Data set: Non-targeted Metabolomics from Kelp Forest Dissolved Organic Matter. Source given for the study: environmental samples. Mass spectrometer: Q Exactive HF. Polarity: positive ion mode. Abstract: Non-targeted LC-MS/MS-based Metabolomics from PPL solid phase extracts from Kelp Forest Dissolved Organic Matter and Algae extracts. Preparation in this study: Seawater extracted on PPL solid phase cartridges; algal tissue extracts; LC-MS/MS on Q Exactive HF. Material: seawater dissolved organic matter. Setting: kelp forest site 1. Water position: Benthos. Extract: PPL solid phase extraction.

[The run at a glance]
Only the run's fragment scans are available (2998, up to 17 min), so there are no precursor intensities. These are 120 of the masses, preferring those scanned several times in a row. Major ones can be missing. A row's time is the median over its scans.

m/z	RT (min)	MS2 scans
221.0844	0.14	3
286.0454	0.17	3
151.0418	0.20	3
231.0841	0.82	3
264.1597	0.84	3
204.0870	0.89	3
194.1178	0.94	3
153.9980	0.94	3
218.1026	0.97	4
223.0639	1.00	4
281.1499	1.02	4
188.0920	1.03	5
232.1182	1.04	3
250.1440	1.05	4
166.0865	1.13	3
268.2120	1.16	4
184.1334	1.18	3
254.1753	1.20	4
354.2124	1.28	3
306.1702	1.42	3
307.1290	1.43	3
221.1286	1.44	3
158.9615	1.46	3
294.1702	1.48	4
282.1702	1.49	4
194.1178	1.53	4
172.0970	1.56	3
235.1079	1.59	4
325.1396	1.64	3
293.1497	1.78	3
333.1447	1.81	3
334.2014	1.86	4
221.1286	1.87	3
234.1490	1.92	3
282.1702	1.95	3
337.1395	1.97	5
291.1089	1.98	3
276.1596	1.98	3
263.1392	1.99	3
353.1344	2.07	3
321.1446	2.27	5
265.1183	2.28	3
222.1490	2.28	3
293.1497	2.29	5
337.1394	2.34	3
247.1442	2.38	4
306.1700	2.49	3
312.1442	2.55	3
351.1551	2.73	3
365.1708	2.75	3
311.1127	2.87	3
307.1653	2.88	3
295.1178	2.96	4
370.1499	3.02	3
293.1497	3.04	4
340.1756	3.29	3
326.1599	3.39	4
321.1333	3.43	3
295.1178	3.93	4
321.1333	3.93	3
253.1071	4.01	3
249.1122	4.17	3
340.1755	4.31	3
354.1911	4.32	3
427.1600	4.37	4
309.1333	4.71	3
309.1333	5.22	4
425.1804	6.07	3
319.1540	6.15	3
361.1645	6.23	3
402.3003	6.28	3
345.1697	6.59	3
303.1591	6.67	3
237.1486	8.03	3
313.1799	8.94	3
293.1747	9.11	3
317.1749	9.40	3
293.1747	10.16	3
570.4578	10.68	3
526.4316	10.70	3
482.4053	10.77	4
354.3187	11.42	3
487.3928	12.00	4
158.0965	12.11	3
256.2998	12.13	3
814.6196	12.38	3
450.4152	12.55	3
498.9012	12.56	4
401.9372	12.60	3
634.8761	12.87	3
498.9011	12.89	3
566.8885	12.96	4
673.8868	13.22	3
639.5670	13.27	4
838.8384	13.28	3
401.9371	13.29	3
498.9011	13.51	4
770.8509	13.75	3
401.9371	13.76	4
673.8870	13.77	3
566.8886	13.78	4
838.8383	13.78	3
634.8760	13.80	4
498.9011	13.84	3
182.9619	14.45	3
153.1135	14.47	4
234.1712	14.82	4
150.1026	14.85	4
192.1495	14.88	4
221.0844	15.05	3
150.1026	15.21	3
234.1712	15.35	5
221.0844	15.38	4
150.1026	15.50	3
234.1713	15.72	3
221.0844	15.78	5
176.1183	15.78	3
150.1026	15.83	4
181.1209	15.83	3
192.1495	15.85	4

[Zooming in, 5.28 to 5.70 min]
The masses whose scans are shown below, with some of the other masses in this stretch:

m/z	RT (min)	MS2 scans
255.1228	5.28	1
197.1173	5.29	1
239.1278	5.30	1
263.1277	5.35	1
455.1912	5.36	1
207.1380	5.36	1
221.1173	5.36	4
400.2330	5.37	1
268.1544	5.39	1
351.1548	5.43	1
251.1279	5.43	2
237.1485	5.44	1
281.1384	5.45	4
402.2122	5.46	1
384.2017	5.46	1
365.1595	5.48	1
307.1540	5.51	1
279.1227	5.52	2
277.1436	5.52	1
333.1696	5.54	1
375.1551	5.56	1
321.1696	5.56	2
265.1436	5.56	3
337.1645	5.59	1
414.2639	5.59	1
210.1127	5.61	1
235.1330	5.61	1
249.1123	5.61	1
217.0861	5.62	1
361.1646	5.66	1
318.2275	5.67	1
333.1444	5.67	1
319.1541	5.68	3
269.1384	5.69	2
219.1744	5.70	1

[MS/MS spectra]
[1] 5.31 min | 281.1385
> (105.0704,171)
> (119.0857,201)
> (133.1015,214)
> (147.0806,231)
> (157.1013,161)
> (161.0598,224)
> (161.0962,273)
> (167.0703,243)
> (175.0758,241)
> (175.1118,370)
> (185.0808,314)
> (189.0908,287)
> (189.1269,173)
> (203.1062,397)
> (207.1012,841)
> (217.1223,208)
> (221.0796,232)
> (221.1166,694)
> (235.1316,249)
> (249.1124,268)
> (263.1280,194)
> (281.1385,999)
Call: Ion C15H21O5+, likely [M+H]+ of C15H20O5; structure open.
Peak assignments:
  105.0704 C8H9+
  119.0857 C9H11+
  133.1015 C10H13+
  147.0806 C10H11O+
  157.1013 C12H13+
  161.0598 C10H9O2+
  161.0962 C11H13O+
  167.0703 C9H11O3+
  175.0758 C11H11O2+
  175.1118 C12H15O+
  185.0808 C9H13O4+ (loss of C6H8O)
  189.0908 C12H13O2+ (loss of C3H8O3)
  189.1269 C13H17O+ (loss of C2H4O4)
  203.1062 C13H15O2+ (loss of C2H6O3)
  207.1012 C12H15O3+ (loss of C3H6O2)
  217.1223 C14H17O2+ (loss of CH2O2 + H2O)
  249.1124 C14H17O4+ (loss of CH4O)
  263.1280 C15H19O4+ (loss of H2O)
  281.1385 C15H21O5+ precursor

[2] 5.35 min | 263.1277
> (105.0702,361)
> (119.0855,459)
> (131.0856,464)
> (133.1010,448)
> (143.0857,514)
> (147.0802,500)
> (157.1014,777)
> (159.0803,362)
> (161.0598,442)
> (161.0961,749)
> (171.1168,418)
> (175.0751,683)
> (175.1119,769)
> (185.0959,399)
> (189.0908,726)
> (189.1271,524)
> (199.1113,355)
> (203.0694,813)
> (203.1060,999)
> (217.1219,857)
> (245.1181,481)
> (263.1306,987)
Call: Mass differences fit H2O to 245.1181, CH2O2 to 217.1219, C2H4O2 to 203.1060, C2H2O3 to 189.1271. Small ions: 171.1168 C13H15+, 161.0961 C11H13O+, 157.1014 C12H13+, 143.0857 C11H11+, 131.0856 C10H11+, 119.0855 C9H11+, 105.0702 C8H9+. No formula scored well. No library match.

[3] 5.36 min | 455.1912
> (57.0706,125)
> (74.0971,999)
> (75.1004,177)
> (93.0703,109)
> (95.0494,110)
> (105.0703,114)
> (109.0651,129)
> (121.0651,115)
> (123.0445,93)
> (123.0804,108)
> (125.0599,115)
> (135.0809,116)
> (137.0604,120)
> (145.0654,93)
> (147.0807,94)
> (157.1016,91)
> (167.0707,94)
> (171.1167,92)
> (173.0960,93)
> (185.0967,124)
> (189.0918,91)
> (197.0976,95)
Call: Best ion formula, uncertain: C22H31O10+.
Peak assignments:
  57.0706 C4H9+
  93.0703 C7H9+
  95.0494 C6H7O+
  105.0703 C8H9+
  109.0651 C7H9O+
  121.0651 C8H9O+
  123.0445 C7H7O2+
  123.0804 C8H11O+
  125.0599 C7H9O2+
  135.0809 C9H11O+
  137.0604 C8H9O2+
  145.0654 C10H9O+
  147.0807 C10H11O+
  157.1016 C12H13+
  167.0707 C9H11O3+
  171.1167 C13H15+
  173.0960 C12H13O+
  185.0967 C13H13O+
  189.0918 C12H13O2+
  197.0976 C14H13O+

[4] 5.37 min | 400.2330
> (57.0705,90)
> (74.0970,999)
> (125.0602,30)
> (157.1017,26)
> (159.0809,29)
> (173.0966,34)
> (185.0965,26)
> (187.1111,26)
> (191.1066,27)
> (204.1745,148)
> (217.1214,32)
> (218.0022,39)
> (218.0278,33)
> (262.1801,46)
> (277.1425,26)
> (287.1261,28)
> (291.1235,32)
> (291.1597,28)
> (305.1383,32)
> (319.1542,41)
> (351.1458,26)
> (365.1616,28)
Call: Tentative formulas, best first: C20H34NO7+, score 0.75. Under C20H34NO7+: fragments: 319.1542 C18H23O5+, 262.1801 C16H24NO2+, 204.1745 C14H22N+, 57.0705 C4H9+. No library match.

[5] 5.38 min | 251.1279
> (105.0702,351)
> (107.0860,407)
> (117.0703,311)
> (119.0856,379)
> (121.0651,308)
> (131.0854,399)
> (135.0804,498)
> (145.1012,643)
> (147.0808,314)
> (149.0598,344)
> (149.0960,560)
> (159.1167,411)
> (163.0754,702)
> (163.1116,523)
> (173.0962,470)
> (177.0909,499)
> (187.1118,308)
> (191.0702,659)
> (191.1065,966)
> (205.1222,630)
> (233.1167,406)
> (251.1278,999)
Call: Ion C14H19O4+, likely [M+H]+ of C14H18O4; structure open.
Peak assignments:
  105.0702 C8H9+
  107.0860 C8H11+
  117.0703 C9H9+
  119.0856 C9H11+
  121.0651 C8H9O+
  131.0854 C10H11+
  135.0804 C9H11O+
  145.1012 C11H13+
  147.0808 C10H11O+
  149.0598 C9H9O2+
  149.0960 C10H13O+
  159.1167 C12H15+ (loss of C2H4O4)
  163.0754 C10H11O2+ (loss of C4H8O2)
  163.1116 C11H15O+ (loss of C3H4O3)
  173.0962 C12H13O+ (loss of C2H6O3)
  177.0909 C11H13O2+ (loss of C3H6O2)
  187.1118 C13H15O+ (loss of CH2O2 + H2O)
  191.0702 C11H11O3+ (loss of C3H8O)
  191.1065 C12H15O2+ (loss of C2H4O2)
  205.1222 C13H17O2+ (loss of CH2O2)
  251.1278 C14H19O4+ precursor

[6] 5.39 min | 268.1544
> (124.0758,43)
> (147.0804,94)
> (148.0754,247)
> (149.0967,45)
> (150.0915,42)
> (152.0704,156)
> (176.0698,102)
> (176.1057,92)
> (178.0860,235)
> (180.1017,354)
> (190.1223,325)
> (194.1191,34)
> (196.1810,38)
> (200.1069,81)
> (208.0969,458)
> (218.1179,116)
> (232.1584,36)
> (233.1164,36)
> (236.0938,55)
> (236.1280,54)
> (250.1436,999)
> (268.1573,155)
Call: Ion formula C14H22NO4+; adduct and structure open.
Peak assignments:
  124.0758 C7H10NO+
  147.0804 C10H11O+
  148.0754 C9H10NO+
  149.0967 C10H13O+
  150.0915 C9H12NO+
  152.0704 C8H10NO2+
  178.0860 C10H12NO2+ (loss of C4H10O2)
  180.1017 C10H14NO2+ (loss of C4H8O2)
  190.1223 C12H16NO+ (loss of C2H6O3)
  200.1069 C13H14NO+
  208.0969 C11H14NO3+ (loss of C3H8O)
  218.1179 C13H16NO2+
  236.1280 C13H18NO3+ (loss of CH4O)
  250.1436 C14H20NO3+ (loss of H2O)
  268.1573 C14H22NO4+ precursor

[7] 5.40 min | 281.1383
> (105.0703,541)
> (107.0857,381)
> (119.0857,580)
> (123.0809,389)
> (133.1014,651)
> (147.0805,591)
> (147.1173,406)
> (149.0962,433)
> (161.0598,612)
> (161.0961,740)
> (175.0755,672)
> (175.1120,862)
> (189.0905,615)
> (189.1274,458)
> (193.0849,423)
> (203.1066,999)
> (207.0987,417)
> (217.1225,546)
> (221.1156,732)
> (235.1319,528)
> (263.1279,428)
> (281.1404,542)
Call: Ion C15H21O5+, likely [M+H]+ of C15H20O5; structure open.
Ranked candidates for C15H20O5 [M+H]+:
  Artemisitene, C=C1C(=O)OC2OC3(C)CCC4C(C)CCC1C24OO3 (0.14)
  not listed (0.86)
Peak assignments:
  105.0703 C8H9+
  107.0857 C8H11+
  119.0857 C9H11+
  123.0809 C8H11O+
  133.1014 C10H13+
  147.0805 C10H11O+
  147.1173 C11H15+
  149.0962 C10H13O+
  161.0598 C10H9O2+
  161.0961 C11H13O+
  175.0755 C11H11O2+
  175.1120 C12H15O+
  189.0905 C12H13O2+ (loss of C3H8O3)
  189.1274 C13H17O+ (loss of C2H4O4)
  203.1066 C13H15O2+ (loss of C2H6O3)
  217.1225 C14H17O2+ (loss of CH2O2 + H2O)
  263.1279 C15H19O4+ (loss of H2O)
  281.1404 C15H21O5+ precursor

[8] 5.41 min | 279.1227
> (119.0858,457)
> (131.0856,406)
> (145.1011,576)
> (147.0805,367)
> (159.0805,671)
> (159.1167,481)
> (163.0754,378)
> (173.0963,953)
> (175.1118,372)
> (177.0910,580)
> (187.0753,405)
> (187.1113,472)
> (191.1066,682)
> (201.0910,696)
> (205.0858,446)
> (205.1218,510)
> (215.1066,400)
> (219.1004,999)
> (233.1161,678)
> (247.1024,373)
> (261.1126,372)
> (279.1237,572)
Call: Ion formula C15H19O5+; adduct and structure open.
Peak assignments:
  119.0858 C9H11+
  131.0856 C10H11+
  145.1011 C11H13+
  147.0805 C10H11O+
  159.0805 C11H11O+
  159.1167 C12H15+
  163.0754 C10H11O2+
  173.0963 C12H13O+
  175.1118 C12H15O+
  177.0910 C11H13O2+
  187.0753 C12H11O2+ (loss of C3H8O3)
  187.1113 C13H15O+ (loss of C2H4O4)
  191.1066 C12H15O2+ (loss of C3H4O3)
  201.0910 C13H13O2+ (loss of C2H6O3)
  205.0858 C12H13O3+ (loss of C3H6O2)
  215.1066 C14H15O2+ (loss of CH2O2 + H2O)
  261.1126 C15H17O4+ (loss of H2O)
  279.1237 C15H19O5+ precursor

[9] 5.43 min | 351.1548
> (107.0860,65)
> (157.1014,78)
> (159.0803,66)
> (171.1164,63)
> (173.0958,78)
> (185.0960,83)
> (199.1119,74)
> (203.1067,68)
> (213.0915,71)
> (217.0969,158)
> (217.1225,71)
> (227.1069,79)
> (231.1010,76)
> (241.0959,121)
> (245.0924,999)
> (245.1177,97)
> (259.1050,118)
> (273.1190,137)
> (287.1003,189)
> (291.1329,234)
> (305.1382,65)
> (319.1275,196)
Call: Ion C17H23N2O6+, likely [M+H]+ of C17H22N2O6; structure open.
Peak assignments:
  107.0860 C8H11+
  157.1014 C12H13+
  159.0803 C11H11O+
  171.1164 C13H15+
  173.0958 C12H13O+
  185.0960 C13H13O+
  199.1119 C14H15O+
  203.1067 C13H15O2+
  213.0915 C14H13O2+
  217.0969 C12H13N2O2+
  217.1225 C14H17O2+
  227.1069 C15H15O2+
  241.0959 C11H15NO5+•
  245.0924 C13H13N2O3+
  245.1177 C15H17O3+
  259.1050 C11H17NO6+•

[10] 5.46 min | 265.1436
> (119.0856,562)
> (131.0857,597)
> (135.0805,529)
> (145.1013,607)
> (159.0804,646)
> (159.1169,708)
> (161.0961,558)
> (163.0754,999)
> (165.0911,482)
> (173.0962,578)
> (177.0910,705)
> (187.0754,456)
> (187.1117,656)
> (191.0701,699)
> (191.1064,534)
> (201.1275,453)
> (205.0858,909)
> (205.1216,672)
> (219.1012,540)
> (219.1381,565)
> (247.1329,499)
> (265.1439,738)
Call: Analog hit: Damsin | C=C1C(=O)OC2C1CCC(C)C1CCC(=O)C12C | [M+H]+ | delta +15.9949 | +O. Formula C15H20O4, [M+H]+. Treat the relationship as a lead only.
Peak assignments:
  119.0856 C9H11+
  131.0857 C10H11+
  135.0805 C9H11O+
  145.1013 C11H13+
  159.0804 C11H11O+
  159.1169 C12H15+
  161.0961 C11H13O+
  163.0754 C10H11O2+
  173.0962 C12H13O+ (loss of C3H8O3)
  177.0910 C11H13O2+ (loss of C4H8O2)
  187.0754 C12H11O2+
  187.1117 C13H15O+ (loss of C2H6O3)
  191.0701 C11H11O3+ (loss of C4H10O)
  191.1064 C12H15O2+ (loss of C3H6O2)
  201.1275 C14H17O+ (loss of CH2O2 + H2O)
  205.0858 C12H13O3+ (loss of C3H8O)
  219.1381 C14H19O2+ (loss of CH2O2)
  247.1329 C15H19O3+ (loss of H2O)
  265.1439 C15H21O4+ precursor

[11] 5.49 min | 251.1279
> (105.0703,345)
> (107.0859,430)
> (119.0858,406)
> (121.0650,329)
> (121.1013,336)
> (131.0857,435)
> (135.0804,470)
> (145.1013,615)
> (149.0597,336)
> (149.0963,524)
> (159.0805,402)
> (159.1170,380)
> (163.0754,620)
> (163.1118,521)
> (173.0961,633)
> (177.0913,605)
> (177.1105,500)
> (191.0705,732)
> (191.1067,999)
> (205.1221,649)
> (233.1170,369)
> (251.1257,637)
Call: Mass differences fit H2O to 233.1170, CH2O2 to 205.1221, C2H4O2 to 191.1067, C5H8O4 to 119.0858. Small ions: 173.0961 C12H13O+, 163.1118 C11H15O+, 159.1170 C12H15+, 159.0805 C11H11O+, 149.0963 C10H13O+, 145.1013 C11H13+, 135.0804 C9H11O+, 131.0857 C10H11+, 121.1013 C9H13+, 121.0650 C8H9O+, 119.0858 C9H11+, 107.0859 C8H11+, 105.0703 C8H9+. No formula scored well. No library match.

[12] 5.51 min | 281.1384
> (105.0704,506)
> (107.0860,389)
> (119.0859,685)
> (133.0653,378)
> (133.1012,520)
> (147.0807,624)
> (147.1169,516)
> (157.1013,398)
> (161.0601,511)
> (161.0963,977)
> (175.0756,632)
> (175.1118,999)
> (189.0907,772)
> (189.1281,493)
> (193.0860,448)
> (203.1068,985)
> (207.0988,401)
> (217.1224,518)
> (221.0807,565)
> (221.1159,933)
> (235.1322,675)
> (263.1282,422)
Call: Ion C15H21O5+, likely [M+H]+ of C15H20O5; structure open.
Peak assignments:
  105.0704 C8H9+
  107.0860 C8H11+
  119.0859 C9H11+
  133.0653 C9H9O+
  133.1012 C10H13+
  147.0807 C10H11O+
  147.1169 C11H15+
  157.1013 C12H13+
  161.0601 C10H9O2+
  161.0963 C11H13O+
  175.0756 C11H11O2+
  175.1118 C12H15O+
  189.0907 C12H13O2+ (loss of C3H8O3)
  189.1281 C13H17O+ (loss of C2H4O4)
  193.0860 C11H13O3+ (loss of C4H8O2)
  203.1068 C13H15O2+ (loss of C2H6O3)
  217.1224 C14H17O2+ (loss of CH2O2 + H2O)
  221.0807 C12H13O4+ (loss of C3H8O)
  263.1282 C15H19O4+ (loss of H2O)

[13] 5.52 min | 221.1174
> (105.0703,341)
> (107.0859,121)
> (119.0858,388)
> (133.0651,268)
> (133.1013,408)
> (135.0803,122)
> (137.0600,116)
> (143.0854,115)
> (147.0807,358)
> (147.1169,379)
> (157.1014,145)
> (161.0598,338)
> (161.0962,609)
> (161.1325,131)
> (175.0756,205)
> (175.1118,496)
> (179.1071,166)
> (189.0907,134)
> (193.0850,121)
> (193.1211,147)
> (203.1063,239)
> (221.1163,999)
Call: Ion formula C13H17O3+; adduct and structure open.
Peak assignments:
  105.0703 C8H9+
  107.0859 C8H11+
  119.0858 C9H11+
  133.0651 C9H9O+ (loss of C4H8O2)
  133.1013 C10H13+ (loss of C3H4O3)
  135.0803 C9H11O+ (loss of C4H6O2)
  137.0600 C8H9O2+ (loss of C5H8O)
  143.0854 C11H11+ (loss of C2H6O3)
  147.0807 C10H11O+ (loss of C3H6O2)
  147.1169 C11H15+ (loss of C2H2O3)
  157.1014 C12H13+ (loss of CH2O2 + H2O)
  161.0598 C10H9O2+ (loss of C3H8O)
  161.0962 C11H13O+ (loss of C2H4O2)
  175.0756 C11H11O2+ (loss of C2H6O)
  175.1118 C12H15O+ (loss of CH2O2)
  179.1071 C11H15O2+ (loss of C2H2O)
  189.0907 C12H13O2+ (loss of CH4O)
  203.1063 C13H15O2+ (loss of H2O)
  221.1163 C13H17O3+ precursor

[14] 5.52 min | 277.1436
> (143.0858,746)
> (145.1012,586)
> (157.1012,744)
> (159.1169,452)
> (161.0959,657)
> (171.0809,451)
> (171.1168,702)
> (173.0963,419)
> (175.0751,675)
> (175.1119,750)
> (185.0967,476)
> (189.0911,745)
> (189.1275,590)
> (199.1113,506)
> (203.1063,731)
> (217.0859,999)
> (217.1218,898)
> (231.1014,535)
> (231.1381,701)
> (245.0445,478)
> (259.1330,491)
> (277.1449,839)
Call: Ion formula C16H21O4+; adduct and structure open.
Peak assignments:
  143.0858 C11H11+
  145.1012 C11H13+
  157.1012 C12H13+
  159.1169 C12H15+
  161.0959 C11H13O+
  171.0809 C12H11O+
  171.1168 C13H15+
  173.0963 C12H13O+
  175.0751 C11H11O2+
  175.1119 C12H15O+
  185.0967 C13H13O+ (loss of C3H8O3)
  189.0911 C12H13O2+ (loss of C4H8O2)
  189.1275 C13H17O+ (loss of C3H4O3)
  199.1113 C14H15O+ (loss of C2H6O3)
  203.1063 C13H15O2+ (loss of C3H6O2)
  217.0859 C13H13O3+ (loss of C3H8O)
  231.1014 C14H15O3+ (loss of C2H6O)
  231.1381 C15H19O2+ (loss of CH2O2)
  259.1330 C16H19O3+ (loss of H2O)
  277.1449 C16H21O4+ precursor

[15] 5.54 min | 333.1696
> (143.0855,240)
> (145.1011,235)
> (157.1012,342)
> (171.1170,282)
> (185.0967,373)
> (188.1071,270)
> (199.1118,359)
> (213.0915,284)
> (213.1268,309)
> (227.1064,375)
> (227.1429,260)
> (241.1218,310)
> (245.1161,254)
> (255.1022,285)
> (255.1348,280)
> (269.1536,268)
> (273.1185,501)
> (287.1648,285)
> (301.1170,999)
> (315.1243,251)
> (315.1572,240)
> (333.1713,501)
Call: Ion formula C19H25O5+; adduct and structure open.
Peak assignments:
  143.0855 C11H11+
  145.1011 C11H13+
  157.1012 C12H13+
  171.1170 C13H15+
  185.0967 C13H13O+
  199.1118 C14H15O+
  213.0915 C14H13O2+
  227.1064 C15H15O2+
  227.1429 C16H19O+
  255.1022 C16H15O3+
  269.1536 C18H21O2+ (loss of CH2O2 + H2O)
  287.1648 C18H23O3+ (loss of CH2O2)
  333.1713 C19H25O5+ precursor

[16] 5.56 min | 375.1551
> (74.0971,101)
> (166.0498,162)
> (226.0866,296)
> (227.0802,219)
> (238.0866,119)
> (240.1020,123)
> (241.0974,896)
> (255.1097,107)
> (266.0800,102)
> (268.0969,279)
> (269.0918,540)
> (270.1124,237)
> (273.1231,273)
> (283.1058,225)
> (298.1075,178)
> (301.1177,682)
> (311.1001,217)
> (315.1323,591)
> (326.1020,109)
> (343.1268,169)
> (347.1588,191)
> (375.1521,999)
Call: Small ions: 166.0498 C8H8NO3+. No formula scored well. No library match.

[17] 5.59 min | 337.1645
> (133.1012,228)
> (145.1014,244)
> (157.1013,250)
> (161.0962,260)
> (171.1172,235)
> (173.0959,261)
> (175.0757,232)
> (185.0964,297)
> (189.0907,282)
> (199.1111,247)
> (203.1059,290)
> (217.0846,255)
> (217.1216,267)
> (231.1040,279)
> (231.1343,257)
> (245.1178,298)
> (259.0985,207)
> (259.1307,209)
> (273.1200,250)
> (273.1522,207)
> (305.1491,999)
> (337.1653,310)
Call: Ion C18H25O6+, likely [M+H]+ of C18H24O6; structure open.
Peak assignments:
  133.1012 C10H13+
  145.1014 C11H13+
  157.1013 C12H13+
  161.0962 C11H13O+
  171.1172 C13H15+
  173.0959 C12H13O+
  175.0757 C11H11O2+
  185.0964 C13H13O+
  189.0907 C12H13O2+
  245.1178 C15H17O3+ (loss of C3H8O3)
  337.1653 C18H25O6+ precursor

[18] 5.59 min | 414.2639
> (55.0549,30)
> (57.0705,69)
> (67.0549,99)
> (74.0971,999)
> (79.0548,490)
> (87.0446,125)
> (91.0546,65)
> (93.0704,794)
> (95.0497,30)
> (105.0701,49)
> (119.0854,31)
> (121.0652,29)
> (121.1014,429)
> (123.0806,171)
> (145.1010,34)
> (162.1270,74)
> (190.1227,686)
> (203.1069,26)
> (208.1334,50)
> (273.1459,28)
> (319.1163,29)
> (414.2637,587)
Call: Best ion formula, uncertain: C25H36NO4+.
Peak assignments:
  57.0705 C4H9+
  67.0549 C5H7+
  74.0971 C4H12N+
  79.0548 C6H7+
  87.0446 C4H7O2+
  91.0546 C7H7+
  93.0704 C7H9+
  105.0701 C8H9+
  121.1014 C9H13+
  123.0806 C8H11O+
  190.1227 C12H16NO+
  208.1334 C12H18NO2+
  414.2637 C25H36NO4+ precursor

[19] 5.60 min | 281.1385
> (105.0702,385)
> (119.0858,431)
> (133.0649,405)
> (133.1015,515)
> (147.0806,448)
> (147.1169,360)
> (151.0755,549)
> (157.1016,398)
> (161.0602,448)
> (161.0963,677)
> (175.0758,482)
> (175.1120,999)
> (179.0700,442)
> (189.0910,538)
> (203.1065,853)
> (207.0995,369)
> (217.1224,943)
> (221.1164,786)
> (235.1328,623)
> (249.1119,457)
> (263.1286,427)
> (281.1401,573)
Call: Ion C15H21O5+, likely [M+H]+ of C15H20O5; structure open.
Peak assignments:
  105.0702 C8H9+
  119.0858 C9H11+
  133.0649 C9H9O+
  133.1015 C10H13+
  147.0806 C10H11O+
  147.1169 C11H15+
  151.0755 C9H11O2+
  157.1016 C12H13+
  161.0602 C10H9O2+
  161.0963 C11H13O+
  175.0758 C11H11O2+
  175.1120 C12H15O+
  179.0700 C10H11O3+
  189.0910 C12H13O2+ (loss of C3H8O3)
  203.1065 C13H15O2+ (loss of C2H6O3)
  217.1224 C14H17O2+ (loss of CH2O2 + H2O)
  235.1328 C14H19O3+ (loss of CH2O2)
  249.1119 C14H17O4+ (loss of CH4O)
  263.1286 C15H19O4+ (loss of H2O)
  281.1401 C15H21O5+ precursor

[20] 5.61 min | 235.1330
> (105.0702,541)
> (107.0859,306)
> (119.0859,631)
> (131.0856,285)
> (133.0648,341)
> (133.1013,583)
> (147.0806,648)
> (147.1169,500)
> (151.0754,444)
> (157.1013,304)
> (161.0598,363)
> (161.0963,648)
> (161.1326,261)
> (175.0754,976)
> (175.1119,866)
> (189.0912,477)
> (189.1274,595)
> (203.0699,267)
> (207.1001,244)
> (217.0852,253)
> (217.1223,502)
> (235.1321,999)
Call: Ion formula C14H19O3+; adduct and structure open.
Peak assignments:
  105.0702 C8H9+
  107.0859 C8H11+
  119.0859 C9H11+
  131.0856 C10H11+
  133.0648 C9H9O+
  133.1013 C10H13+
  147.0806 C10H11O+ (loss of C4H8O2)
  147.1169 C11H15+ (loss of C3H4O3)
  151.0754 C9H11O2+ (loss of C5H8O)
  157.1013 C12H13+ (loss of C2H6O3)
  161.0598 C10H9O2+ (loss of C4H10O)
  161.0963 C11H13O+ (loss of C3H6O2)
  161.1326 C12H17+ (loss of C2H2O3)
  175.0754 C11H11O2+ (loss of C3H8O)
  175.1119 C12H15O+ (loss of C2H4O2)
  189.0912 C12H13O2+ (loss of C2H6O)
  189.1274 C13H17O+ (loss of CH2O2)
  217.1223 C14H17O2+ (loss of H2O)
  235.1321 C14H19O3+ precursor

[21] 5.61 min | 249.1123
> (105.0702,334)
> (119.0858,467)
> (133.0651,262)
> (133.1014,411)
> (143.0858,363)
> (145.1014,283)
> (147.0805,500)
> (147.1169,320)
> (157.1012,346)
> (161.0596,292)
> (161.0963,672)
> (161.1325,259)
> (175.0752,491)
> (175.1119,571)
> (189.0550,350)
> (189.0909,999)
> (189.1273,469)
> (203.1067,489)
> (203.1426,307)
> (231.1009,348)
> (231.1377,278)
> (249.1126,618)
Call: Ion formula C14H17O4+; adduct and structure open.
Peak assignments:
  105.0702 C8H9+
  119.0858 C9H11+
  133.0651 C9H9O+
  133.1014 C10H13+
  143.0858 C11H11+
  145.1014 C11H13+
  147.0805 C10H11O+
  147.1169 C11H15+
  157.1012 C12H13+ (loss of C2H4O4)
  161.0596 C10H9O2+ (loss of C4H8O2)
  161.0963 C11H13O+ (loss of C3H4O3)
  161.1325 C12H17+ (loss of C2O4)
  175.0752 C11H11O2+ (loss of C3H6O2)
  175.1119 C12H15O+ (loss of C2H2O3)
  189.0550 C11H9O3+ (loss of C3H8O)
  189.0909 C12H13O2+ (loss of C2H4O2)
  203.1067 C13H15O2+ (loss of CH2O2)
  249.1126 C14H17O4+ precursor

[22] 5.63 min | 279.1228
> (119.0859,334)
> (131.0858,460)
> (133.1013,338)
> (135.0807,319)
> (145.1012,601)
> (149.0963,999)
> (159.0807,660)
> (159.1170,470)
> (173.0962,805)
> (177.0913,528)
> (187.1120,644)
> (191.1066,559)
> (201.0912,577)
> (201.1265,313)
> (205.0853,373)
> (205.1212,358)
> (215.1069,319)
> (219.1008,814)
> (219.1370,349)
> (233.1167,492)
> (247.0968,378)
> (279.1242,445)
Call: Ion formula C15H19O5+; adduct and structure open.
Peak assignments:
  119.0859 C9H11+
  131.0858 C10H11+
  133.1013 C10H13+
  135.0807 C9H11O+
  145.1012 C11H13+
  149.0963 C10H13O+
  159.0807 C11H11O+
  159.1170 C12H15+
  173.0962 C12H13O+
  177.0913 C11H13O2+
  187.1120 C13H15O+ (loss of C2H4O4)
  191.1066 C12H15O2+ (loss of C3H4O3)
  201.0912 C13H13O2+ (loss of C2H6O3)
  215.1069 C14H15O2+ (loss of CH2O2 + H2O)
  247.0968 C14H15O4+ (loss of CH4O)
  279.1242 C15H19O5+ precursor

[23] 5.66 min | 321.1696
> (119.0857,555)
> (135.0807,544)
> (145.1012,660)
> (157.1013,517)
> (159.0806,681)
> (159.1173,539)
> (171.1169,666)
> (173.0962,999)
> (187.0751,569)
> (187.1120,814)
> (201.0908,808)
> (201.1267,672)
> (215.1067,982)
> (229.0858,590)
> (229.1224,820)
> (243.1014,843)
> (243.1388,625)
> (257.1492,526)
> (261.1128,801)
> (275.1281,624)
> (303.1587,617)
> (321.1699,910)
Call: Ion C18H25O5+, likely [M+H]+ of C18H24O5; structure open.
Peak assignments:
  119.0857 C9H11+
  135.0807 C9H11O+
  145.1012 C11H13+
  157.1013 C12H13+
  159.0806 C11H11O+
  159.1173 C12H15+
  171.1169 C13H15+
  173.0962 C12H13O+
  187.0751 C12H11O2+
  187.1120 C13H15O+
  201.0908 C13H13O2+
  215.1067 C14H15O2+
  229.1224 C15H17O2+ (loss of C3H8O3)
  243.1014 C15H15O3+
  243.1388 C16H19O2+ (loss of C2H6O3)
  261.1128 C15H17O4+ (loss of C3H8O)
  275.1281 C16H19O4+ (loss of C2H6O)
  321.1699 C18H25O5+ precursor

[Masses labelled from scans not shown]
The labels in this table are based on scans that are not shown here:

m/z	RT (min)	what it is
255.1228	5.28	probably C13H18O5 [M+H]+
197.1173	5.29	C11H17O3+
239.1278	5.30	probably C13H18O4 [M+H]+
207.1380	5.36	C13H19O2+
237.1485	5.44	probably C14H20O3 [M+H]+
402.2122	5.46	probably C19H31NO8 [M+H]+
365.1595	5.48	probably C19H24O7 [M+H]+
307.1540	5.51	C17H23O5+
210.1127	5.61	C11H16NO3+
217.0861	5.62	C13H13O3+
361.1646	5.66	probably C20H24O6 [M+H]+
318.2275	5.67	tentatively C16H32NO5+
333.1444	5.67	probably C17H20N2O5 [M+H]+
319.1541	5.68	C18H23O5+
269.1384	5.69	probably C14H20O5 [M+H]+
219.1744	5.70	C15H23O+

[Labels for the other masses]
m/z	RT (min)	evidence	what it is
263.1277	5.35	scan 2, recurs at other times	not assigned (perhaps background, or a peak's tail)
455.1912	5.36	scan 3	tentatively C22H31O10+
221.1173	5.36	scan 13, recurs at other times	C13H17O3+ (perhaps background, or a peak's tail)
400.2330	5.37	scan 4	not assigned
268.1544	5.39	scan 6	C14H22NO4+
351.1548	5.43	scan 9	probably C17H22N2O6 [M+H]+
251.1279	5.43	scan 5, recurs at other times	probably C14H18O4 [M+H]+ (perhaps background, or a peak's tail)
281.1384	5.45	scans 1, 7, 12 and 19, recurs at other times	probably C15H20O5 [M+H]+ (perhaps background, or a peak's tail)
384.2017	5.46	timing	probably [M+H-H2O]+ of the molecule that gives 402.2122 (C19H31NO8)
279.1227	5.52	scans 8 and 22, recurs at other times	C15H19O5+ (perhaps background, or a peak's tail)
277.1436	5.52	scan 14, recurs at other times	C16H21O4+ (perhaps background, or a peak's tail)
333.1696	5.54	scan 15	C19H25O5+
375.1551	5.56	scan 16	not assigned
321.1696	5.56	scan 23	probably C18H24O5 [M+H]+
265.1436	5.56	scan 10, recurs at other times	probably C15H20O4 [M+H]+ (perhaps background, or a peak's tail)
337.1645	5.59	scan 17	probably C18H24O6 [M+H]+
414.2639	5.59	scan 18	tentatively C25H36NO4+
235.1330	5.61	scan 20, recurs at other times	C14H19O3+ (perhaps background, or a peak's tail)
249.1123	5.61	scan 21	C14H17O4+

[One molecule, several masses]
- At 5.46 min, 2 masses probably come from one molecule, C19H31NO8: 402.2122 [M+H]+ and 384.2017 [M+H-H2O]+.